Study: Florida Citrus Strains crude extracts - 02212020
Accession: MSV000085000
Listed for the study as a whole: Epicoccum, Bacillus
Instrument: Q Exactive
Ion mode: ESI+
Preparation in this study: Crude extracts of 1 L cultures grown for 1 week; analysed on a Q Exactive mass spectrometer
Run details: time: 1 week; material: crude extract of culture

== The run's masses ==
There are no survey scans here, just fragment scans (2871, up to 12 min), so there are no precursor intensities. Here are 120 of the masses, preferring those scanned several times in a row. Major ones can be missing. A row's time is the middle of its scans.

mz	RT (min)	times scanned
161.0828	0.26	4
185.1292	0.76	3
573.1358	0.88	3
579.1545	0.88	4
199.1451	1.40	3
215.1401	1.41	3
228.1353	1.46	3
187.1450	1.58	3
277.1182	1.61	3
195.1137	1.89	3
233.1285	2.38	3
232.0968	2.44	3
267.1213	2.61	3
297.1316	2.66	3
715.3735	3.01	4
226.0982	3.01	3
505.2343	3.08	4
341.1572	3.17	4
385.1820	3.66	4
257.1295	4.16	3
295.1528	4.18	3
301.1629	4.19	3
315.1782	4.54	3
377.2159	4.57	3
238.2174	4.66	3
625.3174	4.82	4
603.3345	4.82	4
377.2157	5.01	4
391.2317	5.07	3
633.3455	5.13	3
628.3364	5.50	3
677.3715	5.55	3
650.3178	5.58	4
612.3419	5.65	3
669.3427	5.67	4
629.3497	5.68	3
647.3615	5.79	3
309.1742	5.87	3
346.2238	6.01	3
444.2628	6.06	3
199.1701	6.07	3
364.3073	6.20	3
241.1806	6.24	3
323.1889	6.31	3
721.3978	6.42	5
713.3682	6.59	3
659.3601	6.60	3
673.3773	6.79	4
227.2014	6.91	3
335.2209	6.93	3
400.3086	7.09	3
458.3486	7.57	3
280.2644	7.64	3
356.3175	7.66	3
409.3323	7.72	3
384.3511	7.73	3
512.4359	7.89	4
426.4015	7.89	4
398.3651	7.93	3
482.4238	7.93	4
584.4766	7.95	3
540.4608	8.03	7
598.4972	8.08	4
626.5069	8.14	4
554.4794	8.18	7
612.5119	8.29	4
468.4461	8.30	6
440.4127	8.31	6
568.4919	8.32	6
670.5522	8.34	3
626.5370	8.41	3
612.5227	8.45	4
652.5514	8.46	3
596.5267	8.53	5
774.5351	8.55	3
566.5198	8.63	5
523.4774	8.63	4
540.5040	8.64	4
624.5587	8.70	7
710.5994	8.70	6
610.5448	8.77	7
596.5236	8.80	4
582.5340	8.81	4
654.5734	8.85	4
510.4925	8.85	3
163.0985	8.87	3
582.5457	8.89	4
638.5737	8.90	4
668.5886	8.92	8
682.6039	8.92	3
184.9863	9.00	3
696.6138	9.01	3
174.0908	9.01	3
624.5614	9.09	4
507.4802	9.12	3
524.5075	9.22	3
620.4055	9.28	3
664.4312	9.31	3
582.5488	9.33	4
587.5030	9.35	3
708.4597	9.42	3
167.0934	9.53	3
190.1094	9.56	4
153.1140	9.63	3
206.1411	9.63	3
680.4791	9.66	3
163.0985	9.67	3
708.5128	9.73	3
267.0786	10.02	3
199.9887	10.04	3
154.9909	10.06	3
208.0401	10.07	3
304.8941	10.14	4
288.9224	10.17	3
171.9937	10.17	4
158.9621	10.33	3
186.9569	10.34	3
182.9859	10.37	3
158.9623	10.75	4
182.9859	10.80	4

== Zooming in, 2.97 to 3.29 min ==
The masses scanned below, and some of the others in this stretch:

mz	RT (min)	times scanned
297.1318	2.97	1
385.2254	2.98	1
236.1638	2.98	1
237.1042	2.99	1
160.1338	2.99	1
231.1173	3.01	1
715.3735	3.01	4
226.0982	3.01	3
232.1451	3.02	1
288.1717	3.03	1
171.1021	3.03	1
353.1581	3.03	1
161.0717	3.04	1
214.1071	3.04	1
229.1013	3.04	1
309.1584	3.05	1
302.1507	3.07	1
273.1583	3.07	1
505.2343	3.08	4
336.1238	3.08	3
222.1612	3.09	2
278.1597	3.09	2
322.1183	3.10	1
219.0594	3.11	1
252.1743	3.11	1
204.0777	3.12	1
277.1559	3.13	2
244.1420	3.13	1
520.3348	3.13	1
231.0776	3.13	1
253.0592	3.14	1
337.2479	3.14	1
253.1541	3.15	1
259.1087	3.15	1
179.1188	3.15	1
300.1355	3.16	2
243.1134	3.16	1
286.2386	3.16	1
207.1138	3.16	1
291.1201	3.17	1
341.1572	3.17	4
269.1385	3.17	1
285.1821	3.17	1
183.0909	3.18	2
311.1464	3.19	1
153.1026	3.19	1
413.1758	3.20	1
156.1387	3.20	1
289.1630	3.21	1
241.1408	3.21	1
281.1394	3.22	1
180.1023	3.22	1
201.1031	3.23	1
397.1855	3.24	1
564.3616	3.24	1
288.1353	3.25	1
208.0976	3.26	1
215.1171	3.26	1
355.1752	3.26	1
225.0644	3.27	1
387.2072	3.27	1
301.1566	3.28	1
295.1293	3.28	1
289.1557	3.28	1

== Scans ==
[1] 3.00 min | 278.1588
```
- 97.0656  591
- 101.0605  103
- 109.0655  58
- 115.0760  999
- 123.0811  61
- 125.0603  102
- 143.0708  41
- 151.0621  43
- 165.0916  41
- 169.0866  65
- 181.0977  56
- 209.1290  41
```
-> Low-mass fragments fit 123.0811 C8H11O+, 115.0760 C6H11O2+, 109.0655 C7H9O+, 101.0605 C5H9O2+, 97.0656 C6H9O+. Formula: undetermined. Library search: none.

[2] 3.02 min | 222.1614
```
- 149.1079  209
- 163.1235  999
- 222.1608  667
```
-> Ion C12H20N3O+, likely [M+H]+ of C12H19N3O; structure open. Confidence 0.73.
Assigned peaks:
149.1079: C9H13N2+ loss of C3H7NO
163.1235: C10H15N2+ loss of C2H5NO
222.1608: C12H20N3O+ (precursor)

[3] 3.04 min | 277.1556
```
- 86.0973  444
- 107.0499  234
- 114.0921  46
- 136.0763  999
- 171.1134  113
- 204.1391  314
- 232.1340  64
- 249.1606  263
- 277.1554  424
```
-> Putatively Cyclo(Tyr-Leu) (C15H20N2O3, [M+H]+): CC(C)CC1NC(=O)C(Cc2ccc(O)cc2)NC1=O No standard was run, so an isomer is possible. Belongs to Organic acids and derivatives > Carboxylic acids and derivatives.
Assigned peaks:
86.0973: C5H12N+
107.0499: C7H7O+
114.0921: C6H12NO+
136.0763: C8H10NO+
171.1134: C8H15N2O2+
204.1391: C13H18NO+ loss of C2H3NO2
232.1340: C14H18NO2+ loss of CH3NO
249.1606: C14H21N2O2+ loss of CO
277.1554: C15H21N2O3+ (precursor)

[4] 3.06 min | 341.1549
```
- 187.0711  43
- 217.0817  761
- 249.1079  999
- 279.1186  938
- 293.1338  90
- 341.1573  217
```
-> Ion C11H22N6NaO5+, likely [M+Na]+ of C11H22N6O5; structure open. Confidence 0.77.
Assigned peaks:
217.0817: C6H11N5O4+•
249.1079: C8H14N6NaO2+ loss of C3H8O3
279.1186: C9H16N6NaO3+ loss of C2H6O2
293.1338: C10H18N6NaO3+ loss of CH4O2
341.1573: C11H22N6NaO5+ (precursor)
Possible structures for C11H22N6O5 [M+Na]+ (probability):
COCNc1nc(N(CO)COC)nc(N(CO)COC)n1 (0.20)
COCN(CO)c1nc(NCO)nc(N(COC)COC)n1 (0.17)
something else (0.63)

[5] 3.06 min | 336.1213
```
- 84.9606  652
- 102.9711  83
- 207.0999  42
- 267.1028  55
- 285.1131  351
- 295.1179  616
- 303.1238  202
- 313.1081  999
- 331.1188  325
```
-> Likely calcium adduct ion: CaC11H24N2O7+. Confidence 0.58.

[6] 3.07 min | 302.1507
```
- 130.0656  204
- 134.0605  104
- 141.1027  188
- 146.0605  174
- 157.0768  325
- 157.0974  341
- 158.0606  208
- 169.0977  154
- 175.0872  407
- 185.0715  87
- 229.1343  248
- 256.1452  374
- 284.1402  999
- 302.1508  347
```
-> Tentatively CC(C)C1NC(=O)C2CC3(O)c4ccccc4NC3N2C1=O or a related isomer (C16H19N3O3, [M+H]+). Confidence 0.59.
Assigned peaks:
130.0656: C9H8N+
134.0605: C8H8NO+
141.1027: C7H13N2O+
146.0605: C9H8NO+
157.0768: C10H9N2+
157.0974: C7H13N2O2+
158.0606: C10H8NO+
169.0977: C8H13N2O2+
175.0872: C10H11N2O+
185.0715: C11H9N2O+
229.1343: C14H17N2O+ loss of C2H3NO2
256.1452: C15H18N3O+ loss of CH2O2
284.1402: C16H18N3O2+ loss of H2O
302.1508: C16H20N3O3+ (precursor)

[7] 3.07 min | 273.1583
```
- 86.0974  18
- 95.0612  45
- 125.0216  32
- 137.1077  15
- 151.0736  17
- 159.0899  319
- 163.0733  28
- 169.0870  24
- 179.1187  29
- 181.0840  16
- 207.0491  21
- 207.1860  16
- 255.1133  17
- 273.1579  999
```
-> Ion C14H22N2NaO2+, likely [M+Na]+ of C14H22N2O2; structure open. Confidence 0.85. Likely class: Carboxylic acids and derivatives.
Assigned peaks:
86.0974: C5H12N+
95.0612: C5H7N2+
137.1077: C8H13N2+
151.0736: C7H12NaO2+
159.0899: C8H12N2Na+
163.0733: C8H12NaO2+
179.1187: C10H15N2O+ loss of C4H7NaO
273.1579: C14H22N2NaO2+ (precursor)
Possible structures for C14H22N2O2 [M+Na]+ (probability):
rivastigmine, CCN(C)C(=O)Oc1cccc(C(C)N(C)C)c1 (0.20)
Lidocaine-N-Oxide, CC[N+]([O-])(CC)CC(=O)Nc1c(C)cccc1C (0.04)
3-Hydroxylidocaine, CCN(CC)CC(=O)Nc1c(C)ccc(O)c1C (0.04)
something else (0.72)

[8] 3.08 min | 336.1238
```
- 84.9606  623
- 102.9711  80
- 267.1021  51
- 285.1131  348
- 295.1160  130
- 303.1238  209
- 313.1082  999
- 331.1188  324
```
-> Likely calcium adduct ion: CaC14H22N3O4+. Confidence 0.66.

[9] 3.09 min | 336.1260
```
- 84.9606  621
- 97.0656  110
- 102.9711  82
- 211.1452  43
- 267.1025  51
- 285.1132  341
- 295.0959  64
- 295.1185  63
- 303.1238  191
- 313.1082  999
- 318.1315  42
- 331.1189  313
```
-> Likely calcium adduct ion: CaC14H22N3O4+. Confidence 0.66.

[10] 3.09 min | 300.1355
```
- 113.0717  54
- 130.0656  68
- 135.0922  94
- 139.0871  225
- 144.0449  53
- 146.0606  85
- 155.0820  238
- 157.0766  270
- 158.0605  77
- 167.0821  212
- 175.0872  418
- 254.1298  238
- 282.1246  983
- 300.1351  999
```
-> Tentatively O=C1C2CC3(O)c4ccccc4NC3N2C(=O)C2CCCN12 or a related isomer (C16H17N3O3, [M+H]+). Confidence 0.52. Likely class: Indoles and derivatives.
Assigned peaks:
113.0717: C5H9N2O+
130.0656: C9H8N+
135.0922: C8H11N2+
139.0871: C7H11N2O+
144.0449: C9H6NO+
146.0606: C9H8NO+
155.0820: C7H11N2O2+
157.0766: C10H9N2+
158.0605: C10H8NO+
167.0821: C8H11N2O2+
175.0872: C10H11N2O+
254.1298: C15H16N3O+ loss of CH2O2
282.1246: C16H16N3O2+ loss of H2O
300.1351: C16H18N3O3+ (precursor)

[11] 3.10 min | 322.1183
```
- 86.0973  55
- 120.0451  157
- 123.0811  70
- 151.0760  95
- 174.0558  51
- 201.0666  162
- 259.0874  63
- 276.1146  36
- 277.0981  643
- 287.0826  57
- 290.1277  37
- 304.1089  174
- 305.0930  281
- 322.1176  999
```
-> Elutes with scan 10, and together they fit one molecule, C16H17N3O3, as [M+H]+ there and [M+Na]+ here. The ion is then C16H17N3NaO3+.

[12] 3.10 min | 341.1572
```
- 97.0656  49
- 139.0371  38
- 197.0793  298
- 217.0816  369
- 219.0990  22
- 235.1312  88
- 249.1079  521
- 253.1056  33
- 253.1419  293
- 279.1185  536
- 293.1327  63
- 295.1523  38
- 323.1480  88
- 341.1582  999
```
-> Losses from the precursor: H2O to 323.1480. Low-mass fragments fit 97.0656 C6H9O+. Formula: undetermined. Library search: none.

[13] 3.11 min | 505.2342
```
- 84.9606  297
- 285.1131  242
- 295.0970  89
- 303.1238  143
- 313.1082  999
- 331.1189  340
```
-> Candidate ion formulas, none certain: C29H33N2O6+, score 0.11. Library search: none.

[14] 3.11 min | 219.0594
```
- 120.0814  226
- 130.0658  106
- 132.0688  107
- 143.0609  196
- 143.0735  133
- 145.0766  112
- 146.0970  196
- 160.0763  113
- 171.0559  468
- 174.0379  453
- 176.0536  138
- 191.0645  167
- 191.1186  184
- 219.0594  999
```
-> Ion C11H11N2OS+, likely [M+H]+ of C11H10N2OS; structure open. Confidence 0.85.
Assigned peaks:
120.0814: C8H10N+ loss of C3HNOS
130.0658: C9H8N+ loss of C2H3NOS
132.0688: C8H8N2+•
143.0609: C9H7N2+ loss of C2H4OS
143.0735: C10H9N+•
145.0766: C9H9N2+ loss of C2H2OS
160.0763: C10H10NO+ loss of CHNS
171.0559: C10H7N2O+ loss of CH4S
174.0379: C10H8NS+ loss of CH3NO
176.0536: C10H10NS+ loss of HNCO
191.0645: C10H11N2S+ loss of CO
219.0594: C11H11N2OS+ (precursor)

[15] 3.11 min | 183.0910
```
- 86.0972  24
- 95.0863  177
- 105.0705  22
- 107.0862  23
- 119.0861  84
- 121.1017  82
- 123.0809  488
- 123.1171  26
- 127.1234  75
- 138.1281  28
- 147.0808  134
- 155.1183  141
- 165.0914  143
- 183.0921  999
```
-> Low-mass fragments fit 123.0809 C8H11O+, 119.0861 C9H11+. Formula: undetermined. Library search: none.

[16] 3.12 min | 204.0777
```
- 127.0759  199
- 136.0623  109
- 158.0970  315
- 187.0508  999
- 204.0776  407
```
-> Losses from the precursor: NH3 to 187.0508. Low-mass fragments fit 136.0623 C5H6N5+, 127.0759 C7H11O2+. Formula: undetermined. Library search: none.

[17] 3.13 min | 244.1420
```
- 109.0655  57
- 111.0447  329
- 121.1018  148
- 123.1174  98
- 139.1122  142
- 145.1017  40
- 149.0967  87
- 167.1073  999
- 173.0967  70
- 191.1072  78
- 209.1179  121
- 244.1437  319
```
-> Tentative composition C12H19N3NaO+. This ion alone may not settle the call. Much of the strong signal is not assigned to this ion.

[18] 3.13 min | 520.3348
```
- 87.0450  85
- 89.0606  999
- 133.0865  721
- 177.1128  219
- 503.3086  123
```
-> [M+NH4]+, C22H46O12, OCCOCCOCCOCCOCCOCCOCCOCCOCCOCCOCCO, undecaethylene glycol [level 2]. Class: Organooxygen compounds.
Assigned peaks:
87.0450: C4H7O2+
89.0606: C4H9O2+ from *CCOCCO
133.0865: C6H13O3+ from *CCOCCOCCO
177.1128: C8H17O4+ from *CCOCCOCCOCCO
503.3086: C22H47O12+ loss of NH3

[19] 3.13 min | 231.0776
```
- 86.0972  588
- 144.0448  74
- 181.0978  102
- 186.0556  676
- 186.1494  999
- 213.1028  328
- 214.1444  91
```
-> Tentative composition C12H11N2O3+. This spectrum alone may not be enough to confirm it. Much of the strong signal is not assigned to this ion.

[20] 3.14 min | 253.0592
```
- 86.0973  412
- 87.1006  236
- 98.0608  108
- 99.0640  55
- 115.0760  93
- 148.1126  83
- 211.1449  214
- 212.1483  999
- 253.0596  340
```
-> Low-mass fragments fit 115.0760 C6H11O2+, 98.0608 C5H8NO+, 86.0973 C5H12N+. Often a marker: 86.0973 (leucine or isoleucine immonium); isomers are possible. Formula: undetermined. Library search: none.

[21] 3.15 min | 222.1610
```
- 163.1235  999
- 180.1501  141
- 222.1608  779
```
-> Ion C12H20N3O+, likely [M+H]+ of C12H19N3O; structure open. Confidence 0.82.
Assigned peaks:
163.1235: C10H15N2+ loss of C2H5NO
180.1501: C10H18N3+ loss of C2H2O
222.1608: C12H20N3O+ (precursor)

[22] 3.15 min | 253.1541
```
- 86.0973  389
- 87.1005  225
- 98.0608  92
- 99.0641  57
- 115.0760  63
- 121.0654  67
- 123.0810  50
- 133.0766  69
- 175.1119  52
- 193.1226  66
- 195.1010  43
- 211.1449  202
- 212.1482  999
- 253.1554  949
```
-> Low-mass fragments fit 133.0766 C8H9N2+, 121.0654 C8H9O+, 115.0760 C6H11O2+, 98.0608 C5H8NO+, 86.0973 C5H12N+. Often a marker: 86.0973 (leucine or isoleucine immonium); isomers are possible. Formula: undetermined. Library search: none.

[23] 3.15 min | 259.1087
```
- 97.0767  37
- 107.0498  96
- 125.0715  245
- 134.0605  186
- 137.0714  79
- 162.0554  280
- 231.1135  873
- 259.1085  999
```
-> Ion C14H15N2O3+, likely [M+H]+ of C14H14N2O3; structure open. Confidence 0.91. Likely class: Carboxylic acids and derivatives.
Assigned peaks:
97.0767: C5H9N2+
107.0498: C7H7O+
125.0715: C6H9N2O+
134.0605: C8H8NO+
137.0714: C7H9N2O+
162.0554: C9H8NO2+ loss of C5H7NO
231.1135: C13H15N2O2+ loss of CO
259.1085: C14H15N2O3+ (precursor)
Possible structures for C14H14N2O3 [M+H]+ (probability):
O=C1NC(=Cc2ccc(O)cc2)C(=O)N2CCCC12 (in silico) (0.19)
something else (0.81)

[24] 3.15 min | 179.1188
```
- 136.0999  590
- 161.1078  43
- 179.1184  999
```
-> The ion is C10H15N2O+. Confidence 1.00.
Assigned peaks:
136.0999: C8H12N2+•
161.1078: C10H13N2+ loss of H2O
179.1184: C10H15N2O+ (precursor)

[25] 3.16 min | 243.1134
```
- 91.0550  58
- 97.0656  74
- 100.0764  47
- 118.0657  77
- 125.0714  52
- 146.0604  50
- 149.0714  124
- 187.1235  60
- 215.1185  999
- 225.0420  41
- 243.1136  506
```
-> Ion C14H15N2O2+, likely [M+H]+ of C14H14N2O2; structure open. Confidence 0.83.
Assigned peaks:
91.0550: C7H7+
97.0656: C6H9O+
100.0764: C5H10NO+
118.0657: C8H8N+
125.0714: C6H9N2O+
146.0604: C9H8NO+ loss of C5H7NO
149.0714: C8H9N2O+ loss of C6H6O
187.1235: C12H15N2+ loss of C2O2
215.1185: C13H15N2O+ loss of CO
243.1136: C14H15N2O2+ (precursor)
Possible structures (probability):
O=C1NC(=Cc2ccccc2)C(=O)N2CCCC12 as [M+H]+ (0.42)
3-benzylidene-6-propylidenepiperazine-2,5-dione, CCC=c1[nH]c(=O)c(=Cc2ccccc2)[nH]c1=O as [M+H]+ (0.03)
O=C1NC(C(O)c2ccccc2)C(=O)N2CCCC12 as [M+H-H2O]+ (0.03)
something else (0.52)

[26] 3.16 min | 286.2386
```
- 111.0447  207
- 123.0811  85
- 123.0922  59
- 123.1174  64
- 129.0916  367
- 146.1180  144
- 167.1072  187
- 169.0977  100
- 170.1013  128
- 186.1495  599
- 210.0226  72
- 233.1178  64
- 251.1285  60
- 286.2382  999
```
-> Tentative composition C16H32NO3+. Confidence 0.85.
Assigned peaks:
111.0447: C6H7O2+
123.0811: C8H11O+
123.1174: C9H15+
129.0916: C7H13O2+
146.1180: C7H16NO2+
186.1495: C10H20NO2+
286.2382: C16H32NO3+ (precursor)

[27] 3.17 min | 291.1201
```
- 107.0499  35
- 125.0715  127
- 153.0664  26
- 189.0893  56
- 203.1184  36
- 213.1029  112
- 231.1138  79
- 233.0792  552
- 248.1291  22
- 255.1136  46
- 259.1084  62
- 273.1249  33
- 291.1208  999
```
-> Low-mass fragments fit 125.0715 C6H9N2O+, 107.0499 C7H7O+. Formula: undetermined. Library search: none.

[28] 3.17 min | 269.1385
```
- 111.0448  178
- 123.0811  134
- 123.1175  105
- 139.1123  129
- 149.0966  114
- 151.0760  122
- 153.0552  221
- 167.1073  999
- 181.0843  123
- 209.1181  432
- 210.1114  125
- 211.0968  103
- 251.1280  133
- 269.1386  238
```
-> Losses from the precursor: H2O to 251.1280, C2H4O2 to 209.1181, C6H10O4 to 123.0811. Candidate ion formulas, none certain: C14H21O5+, score 0.79. Assuming C14H21O5+: assigned product ions: 251.1280 C14H19O4+, 211.0968 C11H15O4+, 209.1181 C12H17O3+, 167.1073 C10H15O2+, 153.0552 C8H9O3+, 151.0760 C9H11O2+, 149.0966 C10H13O+, 139.1123 C9H15O+, 123.1175 C9H15+, 123.0811 C8H11O+, 111.0448 C6H7O2+. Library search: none.

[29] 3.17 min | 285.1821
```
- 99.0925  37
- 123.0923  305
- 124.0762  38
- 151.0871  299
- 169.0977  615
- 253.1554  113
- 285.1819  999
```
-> Tentative composition C14H25N2O4+. This ion alone may not settle the call. Confidence 0.54.
Assigned peaks:
99.0925: C5H11N2+
123.0923: C7H11N2+
124.0762: C7H10NO+
151.0871: C8H11N2O+
169.0977: C8H13N2O2+
253.1554: C13H21N2O3+ loss of CH4O
285.1819: C14H25N2O4+ (precursor)

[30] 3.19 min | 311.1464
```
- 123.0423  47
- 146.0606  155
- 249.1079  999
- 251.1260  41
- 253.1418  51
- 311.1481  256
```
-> Tentative composition C10H20N6NaO4+. This ion alone may not settle the call. Confidence 0.70.
Assigned peaks:
249.1079: C8H14N6NaO2+ loss of C2H6O2
251.1260: C10H15N6O2+
253.1418: C10H17N6O2+
311.1481: C10H20N6NaO4+ (precursor)

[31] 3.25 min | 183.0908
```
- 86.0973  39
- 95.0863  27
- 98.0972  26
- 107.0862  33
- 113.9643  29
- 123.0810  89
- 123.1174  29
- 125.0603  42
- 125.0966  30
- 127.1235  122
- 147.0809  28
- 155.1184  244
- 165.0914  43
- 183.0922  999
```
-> Low-mass fragments fit 125.0966 C8H13O+, 125.0603 C7H9O2+, 123.0810 C8H11O+, 107.0862 C8H11+, 86.0973 C5H12N+. Often a marker: 86.0973 (leucine or isoleucine immonium); isomers are possible. Formula: undetermined. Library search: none.

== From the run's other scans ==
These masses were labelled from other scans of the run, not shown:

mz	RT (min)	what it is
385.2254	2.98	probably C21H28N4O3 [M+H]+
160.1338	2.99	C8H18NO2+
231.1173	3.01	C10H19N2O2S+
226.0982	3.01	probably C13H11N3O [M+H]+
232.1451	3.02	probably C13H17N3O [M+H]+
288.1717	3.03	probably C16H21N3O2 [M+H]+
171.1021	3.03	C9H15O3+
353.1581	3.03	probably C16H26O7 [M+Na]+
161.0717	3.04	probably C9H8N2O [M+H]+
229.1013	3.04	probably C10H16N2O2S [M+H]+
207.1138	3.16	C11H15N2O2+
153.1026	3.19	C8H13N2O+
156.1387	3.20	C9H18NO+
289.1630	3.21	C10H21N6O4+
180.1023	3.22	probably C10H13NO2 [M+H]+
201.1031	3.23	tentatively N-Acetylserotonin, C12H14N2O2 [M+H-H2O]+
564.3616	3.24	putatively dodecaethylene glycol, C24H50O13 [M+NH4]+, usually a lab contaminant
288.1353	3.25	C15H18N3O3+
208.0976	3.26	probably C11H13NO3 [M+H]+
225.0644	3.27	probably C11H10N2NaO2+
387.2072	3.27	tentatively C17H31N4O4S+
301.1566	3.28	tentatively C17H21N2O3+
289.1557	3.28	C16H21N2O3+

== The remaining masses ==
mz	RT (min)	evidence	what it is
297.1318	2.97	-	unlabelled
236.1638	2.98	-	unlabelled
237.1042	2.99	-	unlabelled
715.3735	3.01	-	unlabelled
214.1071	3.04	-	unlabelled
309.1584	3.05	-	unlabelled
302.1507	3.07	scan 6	tentatively CC(C)C1NC(=O)C2CC3(O)c4ccccc4NC3N2C1=O or an isomer, C16H19N3O3 [M+H]+
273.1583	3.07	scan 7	probably C14H22N2O2 [M+Na]+
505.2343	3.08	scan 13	unlabelled
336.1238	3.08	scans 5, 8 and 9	probably a calcium adduct ion
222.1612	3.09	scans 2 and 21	probably C12H19N3O [M+H]+
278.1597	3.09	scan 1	unlabelled
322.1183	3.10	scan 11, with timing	probably [M+Na]+ of the molecule that gives 300.1355 (tentatively O=C1C2CC3(O)c4ccccc4NC3N2C(=O)C2CCCN12 or an isomer)
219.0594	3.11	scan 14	probably C11H10N2OS [M+H]+
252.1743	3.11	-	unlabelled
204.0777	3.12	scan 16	unlabelled
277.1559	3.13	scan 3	putatively Cyclo(Tyr-Leu) or an isomer, C15H20N2O3 [M+H]+
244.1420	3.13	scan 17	tentatively C12H19N3NaO+ (the spectrum may be mixed)
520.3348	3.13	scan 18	putatively undecaethylene glycol, C22H46O12 [M+NH4]+, usually a lab contaminant
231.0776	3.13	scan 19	tentatively C12H11N2O3+ (the spectrum may be mixed)
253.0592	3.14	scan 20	unlabelled
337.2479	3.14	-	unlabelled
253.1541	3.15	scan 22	unlabelled
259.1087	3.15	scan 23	probably C14H14N2O3 [M+H]+
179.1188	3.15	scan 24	C10H15N2O+
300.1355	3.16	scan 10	tentatively O=C1C2CC3(O)c4ccccc4NC3N2C(=O)C2CCCN12 or an isomer, C16H17N3O3 [M+H]+
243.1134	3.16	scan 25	probably C14H14N2O2 [M+H]+
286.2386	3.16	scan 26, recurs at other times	tentatively C16H32NO3+ (perhaps background, or a peak's tail)
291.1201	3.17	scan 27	unlabelled
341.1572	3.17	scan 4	probably C11H22N6O5 [M+Na]+
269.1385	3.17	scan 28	unlabelled
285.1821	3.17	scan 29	tentatively C14H25N2O4+
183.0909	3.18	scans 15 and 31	unlabelled
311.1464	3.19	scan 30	tentatively C10H20N6NaO4+
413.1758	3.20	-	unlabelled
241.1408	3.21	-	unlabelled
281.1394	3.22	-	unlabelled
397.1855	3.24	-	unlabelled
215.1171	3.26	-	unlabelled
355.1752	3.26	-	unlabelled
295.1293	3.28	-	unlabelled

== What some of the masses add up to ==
- At 3.16 min, 2 masses probably come from one molecule, tentatively O=C1C2CC3(O)c4ccccc4NC3N2C(=O)C2CCCN12 or an isomer (C16H17N3O3): 300.1355 [M+H]+ and 322.1183 [M+Na]+.